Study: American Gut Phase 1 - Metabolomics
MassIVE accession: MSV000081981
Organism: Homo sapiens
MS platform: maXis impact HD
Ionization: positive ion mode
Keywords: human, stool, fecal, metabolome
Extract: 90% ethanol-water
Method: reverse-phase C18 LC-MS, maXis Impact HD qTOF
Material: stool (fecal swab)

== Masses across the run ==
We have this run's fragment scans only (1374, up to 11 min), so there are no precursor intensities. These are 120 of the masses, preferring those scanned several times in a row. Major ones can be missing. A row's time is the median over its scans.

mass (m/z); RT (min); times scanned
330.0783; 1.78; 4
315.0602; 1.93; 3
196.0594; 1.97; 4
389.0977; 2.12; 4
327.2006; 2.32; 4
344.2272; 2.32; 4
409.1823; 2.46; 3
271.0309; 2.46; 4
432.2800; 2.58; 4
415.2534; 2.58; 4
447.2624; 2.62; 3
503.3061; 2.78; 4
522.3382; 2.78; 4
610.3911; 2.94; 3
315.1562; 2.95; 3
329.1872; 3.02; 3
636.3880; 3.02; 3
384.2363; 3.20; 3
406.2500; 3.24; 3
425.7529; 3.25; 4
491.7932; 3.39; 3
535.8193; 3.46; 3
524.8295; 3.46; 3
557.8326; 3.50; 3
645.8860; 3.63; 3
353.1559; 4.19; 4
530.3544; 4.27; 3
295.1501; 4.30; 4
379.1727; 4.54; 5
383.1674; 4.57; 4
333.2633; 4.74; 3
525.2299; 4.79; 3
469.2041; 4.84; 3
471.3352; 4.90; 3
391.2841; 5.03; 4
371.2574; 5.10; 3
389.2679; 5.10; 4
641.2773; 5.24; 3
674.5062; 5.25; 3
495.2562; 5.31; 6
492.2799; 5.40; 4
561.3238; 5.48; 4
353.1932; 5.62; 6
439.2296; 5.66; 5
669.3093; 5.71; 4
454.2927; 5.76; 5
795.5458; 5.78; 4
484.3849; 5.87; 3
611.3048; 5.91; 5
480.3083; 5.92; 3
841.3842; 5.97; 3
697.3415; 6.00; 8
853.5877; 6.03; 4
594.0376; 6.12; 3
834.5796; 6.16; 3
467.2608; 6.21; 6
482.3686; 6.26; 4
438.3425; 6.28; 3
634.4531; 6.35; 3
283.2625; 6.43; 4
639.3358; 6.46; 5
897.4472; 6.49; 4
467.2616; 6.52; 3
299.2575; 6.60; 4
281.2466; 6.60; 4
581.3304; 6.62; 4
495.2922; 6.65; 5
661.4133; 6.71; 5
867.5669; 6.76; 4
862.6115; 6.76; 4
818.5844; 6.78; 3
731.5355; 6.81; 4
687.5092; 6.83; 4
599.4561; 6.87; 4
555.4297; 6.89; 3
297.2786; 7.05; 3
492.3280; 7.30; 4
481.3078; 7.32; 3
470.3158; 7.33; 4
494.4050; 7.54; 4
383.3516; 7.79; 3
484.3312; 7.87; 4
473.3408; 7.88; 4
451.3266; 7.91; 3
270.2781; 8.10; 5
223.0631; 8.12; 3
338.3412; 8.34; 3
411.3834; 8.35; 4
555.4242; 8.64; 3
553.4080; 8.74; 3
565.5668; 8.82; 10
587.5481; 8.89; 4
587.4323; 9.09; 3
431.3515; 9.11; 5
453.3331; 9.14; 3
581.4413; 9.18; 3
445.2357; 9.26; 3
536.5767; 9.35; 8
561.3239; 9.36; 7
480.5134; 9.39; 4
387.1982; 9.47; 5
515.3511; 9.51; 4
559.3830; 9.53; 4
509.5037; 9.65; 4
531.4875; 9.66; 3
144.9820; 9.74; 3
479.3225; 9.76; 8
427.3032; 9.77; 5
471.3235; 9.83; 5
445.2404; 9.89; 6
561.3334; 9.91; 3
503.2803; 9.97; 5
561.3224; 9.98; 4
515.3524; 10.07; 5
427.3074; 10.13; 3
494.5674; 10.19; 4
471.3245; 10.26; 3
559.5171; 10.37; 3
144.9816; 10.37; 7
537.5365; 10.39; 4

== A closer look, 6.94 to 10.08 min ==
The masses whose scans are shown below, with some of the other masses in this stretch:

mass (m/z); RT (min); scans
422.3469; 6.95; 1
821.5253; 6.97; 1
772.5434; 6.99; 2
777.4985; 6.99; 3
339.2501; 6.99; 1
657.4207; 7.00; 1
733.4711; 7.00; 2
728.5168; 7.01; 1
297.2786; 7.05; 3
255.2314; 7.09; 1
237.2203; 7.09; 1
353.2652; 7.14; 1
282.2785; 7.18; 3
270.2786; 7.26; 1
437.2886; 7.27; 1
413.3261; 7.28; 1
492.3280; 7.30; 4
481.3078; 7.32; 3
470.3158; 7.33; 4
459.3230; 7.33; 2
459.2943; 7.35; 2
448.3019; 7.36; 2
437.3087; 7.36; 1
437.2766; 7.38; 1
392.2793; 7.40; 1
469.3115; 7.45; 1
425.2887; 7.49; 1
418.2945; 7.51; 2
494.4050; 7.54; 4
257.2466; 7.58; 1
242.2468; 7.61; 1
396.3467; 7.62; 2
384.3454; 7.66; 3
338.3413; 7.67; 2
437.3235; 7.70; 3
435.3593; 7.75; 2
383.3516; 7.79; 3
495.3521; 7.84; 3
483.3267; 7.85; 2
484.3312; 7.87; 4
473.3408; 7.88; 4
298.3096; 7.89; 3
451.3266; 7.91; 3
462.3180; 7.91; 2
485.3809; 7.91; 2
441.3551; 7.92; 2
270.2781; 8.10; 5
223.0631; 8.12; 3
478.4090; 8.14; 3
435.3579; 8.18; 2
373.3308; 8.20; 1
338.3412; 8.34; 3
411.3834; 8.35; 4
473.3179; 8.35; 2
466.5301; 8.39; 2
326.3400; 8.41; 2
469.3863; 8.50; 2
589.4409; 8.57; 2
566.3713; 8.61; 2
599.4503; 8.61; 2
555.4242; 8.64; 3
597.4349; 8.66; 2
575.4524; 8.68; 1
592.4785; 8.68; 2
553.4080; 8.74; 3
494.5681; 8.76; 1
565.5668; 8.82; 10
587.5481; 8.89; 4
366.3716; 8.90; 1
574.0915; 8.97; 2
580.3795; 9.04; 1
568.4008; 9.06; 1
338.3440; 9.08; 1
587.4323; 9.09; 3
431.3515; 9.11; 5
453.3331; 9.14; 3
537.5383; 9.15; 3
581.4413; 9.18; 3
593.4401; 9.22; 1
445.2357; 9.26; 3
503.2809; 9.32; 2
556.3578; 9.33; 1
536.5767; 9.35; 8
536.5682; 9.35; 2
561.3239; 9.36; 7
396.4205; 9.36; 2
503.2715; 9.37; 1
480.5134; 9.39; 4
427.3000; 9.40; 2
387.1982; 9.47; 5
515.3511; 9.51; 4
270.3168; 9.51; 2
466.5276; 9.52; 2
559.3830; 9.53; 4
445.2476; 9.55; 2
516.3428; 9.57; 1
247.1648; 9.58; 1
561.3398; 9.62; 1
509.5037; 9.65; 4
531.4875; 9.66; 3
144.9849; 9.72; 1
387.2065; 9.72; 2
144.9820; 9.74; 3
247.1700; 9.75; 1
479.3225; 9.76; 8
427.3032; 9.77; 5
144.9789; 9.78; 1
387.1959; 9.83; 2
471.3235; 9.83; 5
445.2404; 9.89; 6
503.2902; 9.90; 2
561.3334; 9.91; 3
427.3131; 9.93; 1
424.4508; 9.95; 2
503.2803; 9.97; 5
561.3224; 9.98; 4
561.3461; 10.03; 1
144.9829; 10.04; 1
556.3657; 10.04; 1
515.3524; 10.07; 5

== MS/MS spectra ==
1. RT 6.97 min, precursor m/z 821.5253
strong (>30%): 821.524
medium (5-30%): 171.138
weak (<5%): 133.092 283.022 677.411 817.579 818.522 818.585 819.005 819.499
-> Ion formula probably C40H78NaO15+. A better scan would help confirm this.

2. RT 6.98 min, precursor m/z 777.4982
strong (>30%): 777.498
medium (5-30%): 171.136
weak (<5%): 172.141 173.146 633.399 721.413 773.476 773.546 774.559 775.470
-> Ion formula probably C38H74NaO14+. A better scan would help confirm this.

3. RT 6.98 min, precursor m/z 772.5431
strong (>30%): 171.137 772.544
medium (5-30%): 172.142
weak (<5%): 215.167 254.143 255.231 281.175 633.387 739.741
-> [M+NH4]+ of C38H74O14, probably CCCCCCCC(=O)OCCOCCOCCOCCOCCOCCOCCOCCOCCOCCOCCOC(=O)CCCCCCC.
Possible structures for C38H74O14 [M+NH4]+ (probability): CCCCCCCC(=O)OCCOCCOCCOCCOCCOCCOCCOCCOCCOCCOCCOC(=O)CCCCCCC, p=70%; CCCCCCCC(=O)OCCOCCOCCOCCOCCOCCOCCOCCOCCOCCOCCOC(=O)C(CC)CCCC, p=6%; CCCCC(CC)C(=O)OCCOCCOCCOCCOCCOCCOCCOCCOCCOCCOCCOC(=O)C(CC)CCCC, p=4%; none of these, p=20%
Peak formulas, by exact mass: 171.137 C10H19O2+ from *CCOC(=O)CCCCCCC; 772.544 C38H78NO14+ precursor

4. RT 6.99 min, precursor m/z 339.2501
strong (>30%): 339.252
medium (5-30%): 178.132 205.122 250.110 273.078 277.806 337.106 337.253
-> Ion formula probably C18H36NaO4+. A better scan would help confirm this.

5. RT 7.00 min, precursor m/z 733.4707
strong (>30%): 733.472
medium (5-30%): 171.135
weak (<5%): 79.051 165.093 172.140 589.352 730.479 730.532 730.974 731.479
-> The ion is C36H70NaO13+. A better scan would help confirm this.

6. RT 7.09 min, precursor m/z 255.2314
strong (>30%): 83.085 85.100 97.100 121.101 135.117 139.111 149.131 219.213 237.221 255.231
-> The ion is C16H31O2+.

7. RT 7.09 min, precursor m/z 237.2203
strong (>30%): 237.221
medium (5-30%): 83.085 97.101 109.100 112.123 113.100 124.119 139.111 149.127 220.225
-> Likely formula C16H28O ([M+H]+, ion C16H29O+).

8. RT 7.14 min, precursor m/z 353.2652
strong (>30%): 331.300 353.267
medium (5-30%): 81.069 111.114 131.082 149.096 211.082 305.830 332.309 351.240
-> The ion is C19H38NaO4+. This ion alone may not settle the call.

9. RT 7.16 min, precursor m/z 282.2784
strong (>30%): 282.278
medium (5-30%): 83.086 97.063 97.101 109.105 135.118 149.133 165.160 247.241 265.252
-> Probably FA 18:1 amide, C18H35NO, as [M+H]+.

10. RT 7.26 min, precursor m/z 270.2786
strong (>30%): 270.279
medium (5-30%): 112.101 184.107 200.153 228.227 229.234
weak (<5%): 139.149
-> Ion formula probably C17H36NO+.

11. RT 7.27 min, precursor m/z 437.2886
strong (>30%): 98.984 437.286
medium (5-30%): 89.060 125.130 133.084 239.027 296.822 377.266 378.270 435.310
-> Ion formula probably C23H42NaO6+. A better scan would help confirm this.

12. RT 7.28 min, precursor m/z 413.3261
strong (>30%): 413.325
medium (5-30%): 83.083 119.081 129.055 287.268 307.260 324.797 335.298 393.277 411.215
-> Ion formula probably C24H45O5+. A better scan would help confirm this.

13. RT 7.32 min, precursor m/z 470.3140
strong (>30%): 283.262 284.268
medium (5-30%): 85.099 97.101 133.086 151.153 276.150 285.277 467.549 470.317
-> Ion formula probably C25H44NO7+. A better scan would help confirm this.
Peak formulas, by exact mass: 97.101 C7H13+; 283.262 C18H35O2+; 285.277 C18H37O2+

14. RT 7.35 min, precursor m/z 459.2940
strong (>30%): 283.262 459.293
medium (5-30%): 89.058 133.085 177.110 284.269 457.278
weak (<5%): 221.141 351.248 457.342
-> Ion formula probably C24H43O8+. A better scan would help confirm this.
Peak formulas, by exact mass: 133.085 C6H13O3+; 283.262 C18H35O2+; 459.293 C24H43O8+ precursor

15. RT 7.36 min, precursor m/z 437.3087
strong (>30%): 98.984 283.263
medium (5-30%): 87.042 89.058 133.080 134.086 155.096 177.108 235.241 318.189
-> Ion formula probably C22H45O8+. A better scan would help confirm this.
Peak formulas, by exact mass: 235.241 C17H31+; 283.263 C18H35O2+

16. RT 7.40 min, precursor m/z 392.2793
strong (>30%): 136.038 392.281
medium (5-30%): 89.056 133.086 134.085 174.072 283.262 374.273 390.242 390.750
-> Ion formula probably C23H38NO4+.

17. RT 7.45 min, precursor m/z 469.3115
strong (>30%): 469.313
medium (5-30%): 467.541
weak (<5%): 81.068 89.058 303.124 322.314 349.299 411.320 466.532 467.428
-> Ion formula probably C24H46NaO7+. This ion alone may not settle the call.

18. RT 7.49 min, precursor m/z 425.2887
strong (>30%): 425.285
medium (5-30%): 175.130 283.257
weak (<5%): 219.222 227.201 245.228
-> Ion formula probably C22H42NaO6+. A better scan would help confirm this.

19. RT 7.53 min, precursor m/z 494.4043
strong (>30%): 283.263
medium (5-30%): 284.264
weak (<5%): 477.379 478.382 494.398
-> The ion is C26H56NO7+. Much of the strong signal is not assigned to this ion.

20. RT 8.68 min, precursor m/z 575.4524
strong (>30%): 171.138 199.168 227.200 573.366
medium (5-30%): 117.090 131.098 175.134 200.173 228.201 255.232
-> Ion formula probably C32H63O8+.
Peak formulas, by exact mass: 171.138 C10H19O2+; 199.168 C12H23O2+; 227.200 C14H27O2+; 255.232 C16H31O2+

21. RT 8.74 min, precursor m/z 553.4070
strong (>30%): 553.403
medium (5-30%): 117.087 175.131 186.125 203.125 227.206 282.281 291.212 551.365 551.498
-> Ion formula probably C30H58NaO7+. A better scan would help confirm this.

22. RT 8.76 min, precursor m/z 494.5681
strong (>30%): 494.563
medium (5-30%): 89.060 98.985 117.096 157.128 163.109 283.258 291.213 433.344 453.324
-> Ion formula probably C34H72N+. A better scan would help confirm this.

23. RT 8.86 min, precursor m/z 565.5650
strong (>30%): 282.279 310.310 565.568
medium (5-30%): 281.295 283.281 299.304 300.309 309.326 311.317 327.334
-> [M+H]+ of C36H72N2O2; probably N-[2-(hexadecanoylamino)ethyl]octadecanamide, CCCCCCCCCCCCCCCCCC(=O)NCCNC(=O)CCCCCCCCCCCCCCC or a near isomer.
Peak formulas, by exact mass: 281.295 C18H37N2+; 282.279 C18H36NO+; 299.304 C18H39N2O+; 309.326 C20H41N2+; 310.310 C20H40NO+; 327.334 C20H43N2O+; 565.568 C36H73N2O2+ precursor

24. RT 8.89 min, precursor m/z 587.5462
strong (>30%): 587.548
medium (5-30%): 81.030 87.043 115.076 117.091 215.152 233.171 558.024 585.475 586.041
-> Comes out with scan 23, and the two masses fit one molecule, C36H72N2O2, as [M+H]+ there and [M+Na]+ here. The ion is then C36H72N2NaO2+.

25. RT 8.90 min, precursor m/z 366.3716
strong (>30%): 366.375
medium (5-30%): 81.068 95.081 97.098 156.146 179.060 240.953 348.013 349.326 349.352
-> Not annotated.

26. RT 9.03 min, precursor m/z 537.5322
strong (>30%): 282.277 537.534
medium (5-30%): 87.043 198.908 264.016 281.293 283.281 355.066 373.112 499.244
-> Ion formula probably C34H69N2O2+. A better scan would help confirm this.

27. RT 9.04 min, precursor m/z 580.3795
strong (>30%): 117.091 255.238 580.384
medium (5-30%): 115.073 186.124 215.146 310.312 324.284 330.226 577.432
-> Low-mass fragments fit 117.091 C6H13O2+.

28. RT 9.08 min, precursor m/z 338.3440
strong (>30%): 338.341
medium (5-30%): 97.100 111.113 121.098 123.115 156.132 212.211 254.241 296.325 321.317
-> Neutral losses: NH3 to 321.317. Low-mass fragments fit 97.100 C7H13+.

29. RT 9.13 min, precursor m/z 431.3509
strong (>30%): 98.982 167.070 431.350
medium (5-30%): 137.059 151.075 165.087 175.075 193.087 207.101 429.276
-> Ion formula probably C28H47O3+.

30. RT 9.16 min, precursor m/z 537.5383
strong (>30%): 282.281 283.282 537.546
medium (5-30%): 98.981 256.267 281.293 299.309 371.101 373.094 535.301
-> Ion formula probably C34H69N2O2+. A better scan would help confirm this.

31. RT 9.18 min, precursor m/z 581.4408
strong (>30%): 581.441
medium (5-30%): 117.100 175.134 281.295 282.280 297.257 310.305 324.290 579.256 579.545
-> Ion formula probably C32H62NaO7+. This ion alone may not settle the call.

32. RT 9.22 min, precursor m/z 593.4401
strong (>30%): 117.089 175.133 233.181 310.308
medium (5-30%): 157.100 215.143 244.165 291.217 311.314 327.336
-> Ion formula probably C30H61N2O9+. A better scan would help confirm this.

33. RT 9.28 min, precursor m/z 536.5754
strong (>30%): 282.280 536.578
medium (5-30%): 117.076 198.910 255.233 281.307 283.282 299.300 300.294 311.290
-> Ion formula probably C36H74NO+.
Possible structures for C36H73NO [M+H]+ (probability): N-octadecyloctadecan-1-imine oxide, CCCCCCCCCCCCCCCCCC=[N+]([O-])CCCCCCCCCCCCCCCCCC, p=14%; N-octadecyloctadecanamide, CCCCCCCCCCCCCCCCCCNC(=O)CCCCCCCCCCCCCCCCC, p=8%; 16-methyl-N-(16-methylheptadecyl)heptadecanamide, CC(C)CCCCCCCCCCCCCCCNC(=O)CCCCCCCCCCCCCCC(C)C, p=3%; none of these, p=75%
Peak formulas, by exact mass: 282.280 C18H36NO+; 536.578 C36H74NO+ precursor

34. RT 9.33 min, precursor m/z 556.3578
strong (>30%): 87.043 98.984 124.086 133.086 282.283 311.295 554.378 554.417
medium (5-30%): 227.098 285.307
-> Low-mass fragments fit 133.086 C6H13O3+, 124.086 C6H10N3+, 87.043 C4H7O2+.

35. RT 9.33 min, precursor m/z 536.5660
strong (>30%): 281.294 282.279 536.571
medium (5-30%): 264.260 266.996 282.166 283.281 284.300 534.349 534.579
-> Not annotated.

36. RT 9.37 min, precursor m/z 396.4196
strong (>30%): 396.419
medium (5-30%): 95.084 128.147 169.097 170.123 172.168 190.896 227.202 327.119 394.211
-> Ion formula probably C26H54NO+. A better scan would help confirm this.

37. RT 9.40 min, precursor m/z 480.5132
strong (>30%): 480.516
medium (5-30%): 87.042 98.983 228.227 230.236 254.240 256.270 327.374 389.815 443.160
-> Ion formula probably C32H66NO+. A better scan would help confirm this.

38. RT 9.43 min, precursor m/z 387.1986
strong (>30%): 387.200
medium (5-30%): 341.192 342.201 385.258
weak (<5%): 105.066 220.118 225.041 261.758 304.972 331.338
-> Neutral losses: CH2O2 to 341.192. Low-mass fragments fit 105.066 C3H9N2O2+.

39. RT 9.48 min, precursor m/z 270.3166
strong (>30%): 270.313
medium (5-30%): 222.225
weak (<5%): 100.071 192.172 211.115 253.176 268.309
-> Ion formula probably C18H40N+. A better scan would help confirm this.

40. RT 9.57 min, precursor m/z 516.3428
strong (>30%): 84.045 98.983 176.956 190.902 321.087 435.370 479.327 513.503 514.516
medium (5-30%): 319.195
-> Low-mass fragments fit 84.045 C4H6NO+.

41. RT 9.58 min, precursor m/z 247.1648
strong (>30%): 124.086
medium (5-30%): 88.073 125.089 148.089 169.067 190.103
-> Ion formula probably C12H19N6+. A better scan would help confirm this.

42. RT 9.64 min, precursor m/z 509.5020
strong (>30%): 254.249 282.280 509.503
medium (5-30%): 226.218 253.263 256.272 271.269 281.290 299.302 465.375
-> Ion formula probably C32H65N2O2+. A better scan would help confirm this.

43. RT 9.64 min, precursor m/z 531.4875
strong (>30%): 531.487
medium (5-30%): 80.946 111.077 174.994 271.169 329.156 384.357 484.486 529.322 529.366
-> Ion formula probably C32H64N2NaO2+. This ion alone may not settle the call.

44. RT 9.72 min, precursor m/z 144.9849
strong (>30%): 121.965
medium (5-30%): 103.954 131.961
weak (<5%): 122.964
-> Probably not a sample metabolite as such: chromium adduct ion, CrC2H7NO3+.

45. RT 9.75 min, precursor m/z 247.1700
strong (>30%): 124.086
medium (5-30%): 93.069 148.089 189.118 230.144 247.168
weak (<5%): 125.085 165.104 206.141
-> The ion is C16H23O2+. A better scan would help confirm this. Much of the strong signal is not assigned to this ion.

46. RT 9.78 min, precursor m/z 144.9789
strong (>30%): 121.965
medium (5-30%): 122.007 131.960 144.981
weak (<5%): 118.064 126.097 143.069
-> Reads as inorganic or metal-containing ion. A better scan would help confirm this.

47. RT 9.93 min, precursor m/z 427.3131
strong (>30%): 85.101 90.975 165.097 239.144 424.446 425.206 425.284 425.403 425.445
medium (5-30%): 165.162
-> Low-mass fragments fit 85.101 C6H13+.

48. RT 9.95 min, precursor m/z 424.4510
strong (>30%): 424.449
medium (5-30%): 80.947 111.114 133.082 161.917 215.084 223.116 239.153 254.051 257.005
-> Ion formula probably C28H58NO+. A better scan would help confirm this.

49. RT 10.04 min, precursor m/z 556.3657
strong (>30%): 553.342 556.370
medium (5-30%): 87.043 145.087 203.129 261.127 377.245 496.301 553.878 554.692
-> Low-mass fragments fit 87.043 C4H7O2+.

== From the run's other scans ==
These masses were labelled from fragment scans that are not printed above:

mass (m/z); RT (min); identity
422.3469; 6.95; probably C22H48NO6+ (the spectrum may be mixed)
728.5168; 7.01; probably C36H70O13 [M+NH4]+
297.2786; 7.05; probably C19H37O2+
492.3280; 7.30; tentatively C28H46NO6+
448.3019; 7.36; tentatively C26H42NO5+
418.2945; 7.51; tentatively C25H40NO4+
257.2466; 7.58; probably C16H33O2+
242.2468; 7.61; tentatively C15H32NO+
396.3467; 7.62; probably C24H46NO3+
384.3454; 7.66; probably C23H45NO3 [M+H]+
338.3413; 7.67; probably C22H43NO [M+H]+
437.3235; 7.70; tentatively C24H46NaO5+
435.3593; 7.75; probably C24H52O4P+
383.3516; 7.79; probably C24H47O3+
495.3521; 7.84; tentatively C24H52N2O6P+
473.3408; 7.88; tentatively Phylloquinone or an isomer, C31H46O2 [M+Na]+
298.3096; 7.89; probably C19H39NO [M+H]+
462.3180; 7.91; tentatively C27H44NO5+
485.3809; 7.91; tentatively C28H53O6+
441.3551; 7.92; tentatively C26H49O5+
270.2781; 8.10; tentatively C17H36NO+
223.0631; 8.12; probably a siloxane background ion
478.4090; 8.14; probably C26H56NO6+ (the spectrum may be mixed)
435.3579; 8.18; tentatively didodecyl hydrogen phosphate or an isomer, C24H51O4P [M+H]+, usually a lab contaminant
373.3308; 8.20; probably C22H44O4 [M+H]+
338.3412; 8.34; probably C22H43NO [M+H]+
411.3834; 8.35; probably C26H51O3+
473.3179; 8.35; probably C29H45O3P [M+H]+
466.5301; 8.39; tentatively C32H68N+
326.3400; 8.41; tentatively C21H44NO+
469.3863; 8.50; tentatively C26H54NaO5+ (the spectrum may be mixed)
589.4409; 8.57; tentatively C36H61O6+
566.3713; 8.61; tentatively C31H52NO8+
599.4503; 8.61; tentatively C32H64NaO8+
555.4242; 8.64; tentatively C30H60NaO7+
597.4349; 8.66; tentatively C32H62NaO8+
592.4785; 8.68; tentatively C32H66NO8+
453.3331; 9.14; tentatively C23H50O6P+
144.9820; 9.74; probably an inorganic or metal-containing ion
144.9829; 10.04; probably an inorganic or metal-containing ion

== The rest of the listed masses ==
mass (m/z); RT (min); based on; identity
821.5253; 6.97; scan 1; tentatively C40H78NaO15+
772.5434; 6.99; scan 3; likely CCCCCCCC(=O)OCCOCCOCCOCCOCCOCCOCCOCCOCCOCCOCCOC(=O)CCCCCCC, C38H74O14 [M+NH4]+, usually a lab contaminant
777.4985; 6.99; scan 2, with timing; probably [M+Na]+ of the molecule that gives 772.5434 (C38H74O14), usually a lab contaminant
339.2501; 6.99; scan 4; tentatively C18H36NaO4+
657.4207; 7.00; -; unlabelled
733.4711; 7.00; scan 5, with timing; probably [M+Na]+ of the molecule that gives 728.5168 (C36H70O13)
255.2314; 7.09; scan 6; probably C16H31O2+
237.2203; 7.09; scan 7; probably C16H28O [M+H]+
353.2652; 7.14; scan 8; probably C19H38NaO4+
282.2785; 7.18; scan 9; likely FA 18:1 amide, C18H35NO [M+H]+, usually a lab contaminant
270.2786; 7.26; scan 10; tentatively C17H36NO+
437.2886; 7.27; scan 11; tentatively C23H42NaO6+
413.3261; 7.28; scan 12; tentatively C24H45O5+
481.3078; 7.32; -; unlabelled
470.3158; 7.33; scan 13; tentatively C25H44NO7+
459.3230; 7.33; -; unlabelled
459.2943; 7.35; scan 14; tentatively C24H43O8+
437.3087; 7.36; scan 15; tentatively C22H45O8+
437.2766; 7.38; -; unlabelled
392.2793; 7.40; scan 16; tentatively C23H38NO4+
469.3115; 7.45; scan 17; tentatively C24H46NaO7+
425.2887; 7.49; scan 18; tentatively C22H42NaO6+
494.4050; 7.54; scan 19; probably C26H56NO7+ (the spectrum may be mixed)
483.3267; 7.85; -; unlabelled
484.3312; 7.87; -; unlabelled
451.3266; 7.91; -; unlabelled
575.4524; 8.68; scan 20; tentatively C32H63O8+
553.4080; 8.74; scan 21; tentatively C30H58NaO7+
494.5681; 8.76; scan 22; tentatively C34H72N+
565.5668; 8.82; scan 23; likely N-[2-(hexadecanoylamino)ethyl]octadecanamide or an isomer, C36H72N2O2 [M+H]+, usually a lab contaminant
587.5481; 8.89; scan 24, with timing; probably [M+Na]+ of the molecule that gives 565.5668 (likely N-[2-(hexadecanoylamino)ethyl]octadecanamide or an isomer), usually a lab contaminant
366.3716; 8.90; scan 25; unlabelled
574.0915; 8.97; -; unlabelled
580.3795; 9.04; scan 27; unlabelled
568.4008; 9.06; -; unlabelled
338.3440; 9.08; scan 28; unlabelled
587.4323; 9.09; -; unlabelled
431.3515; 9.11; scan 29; tentatively C28H47O3+
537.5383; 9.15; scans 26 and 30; tentatively C34H69N2O2+
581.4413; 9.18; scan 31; tentatively C32H62NaO7+
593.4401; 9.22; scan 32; tentatively C30H61N2O9+
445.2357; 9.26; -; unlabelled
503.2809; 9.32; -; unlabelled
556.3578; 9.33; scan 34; unlabelled
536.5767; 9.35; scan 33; tentatively C36H74NO+
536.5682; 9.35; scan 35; unlabelled
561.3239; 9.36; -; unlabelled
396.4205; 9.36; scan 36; tentatively C26H54NO+
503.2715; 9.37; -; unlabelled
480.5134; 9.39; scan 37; tentatively C32H66NO+
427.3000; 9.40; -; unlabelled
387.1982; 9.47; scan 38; unlabelled
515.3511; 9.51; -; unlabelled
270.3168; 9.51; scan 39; tentatively C18H40N+
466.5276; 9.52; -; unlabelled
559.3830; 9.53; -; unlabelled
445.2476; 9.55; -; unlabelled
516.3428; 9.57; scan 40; unlabelled
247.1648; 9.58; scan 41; tentatively C12H19N6+
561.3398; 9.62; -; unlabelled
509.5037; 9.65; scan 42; tentatively C32H65N2O2+
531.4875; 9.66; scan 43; tentatively C32H64N2NaO2+
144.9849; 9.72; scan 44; probably a chromium adduct ion
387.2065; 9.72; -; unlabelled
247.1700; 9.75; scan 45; probably C16H23O2+ (the spectrum may be mixed)
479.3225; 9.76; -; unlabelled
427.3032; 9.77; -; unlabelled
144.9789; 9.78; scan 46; probably an inorganic or metal-containing ion
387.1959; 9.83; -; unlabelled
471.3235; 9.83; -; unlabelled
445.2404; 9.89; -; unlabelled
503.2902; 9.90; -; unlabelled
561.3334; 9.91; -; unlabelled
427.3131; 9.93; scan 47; unlabelled
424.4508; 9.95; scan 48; tentatively C28H58NO+
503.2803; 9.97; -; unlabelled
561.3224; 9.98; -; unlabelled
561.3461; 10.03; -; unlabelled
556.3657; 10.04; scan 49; unlabelled
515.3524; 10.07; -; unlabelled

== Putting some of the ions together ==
- At 6.99 min, 2 masses probably come from one molecule, likely CCCCCCCC(=O)OCCOCCOCCOCCOCCOCCOCCOCCOCCOCCOCCOC(=O)CCCCCCC (C38H74O14), usually a lab contaminant: 772.5434 [M+NH4]+ and 777.4985 [M+Na]+.
- At 7.01 min, 2 masses probably come from one molecule, C36H70O13: 728.5168 [M+NH4]+ and 733.4711 [M+Na]+.
- At 8.82 min, 2 masses probably come from one molecule, likely N-[2-(hexadecanoylamino)ethyl]octadecanamide or an isomer (C36H72N2O2), usually a lab contaminant: 565.5668 [M+H]+ and 587.5481 [M+Na]+.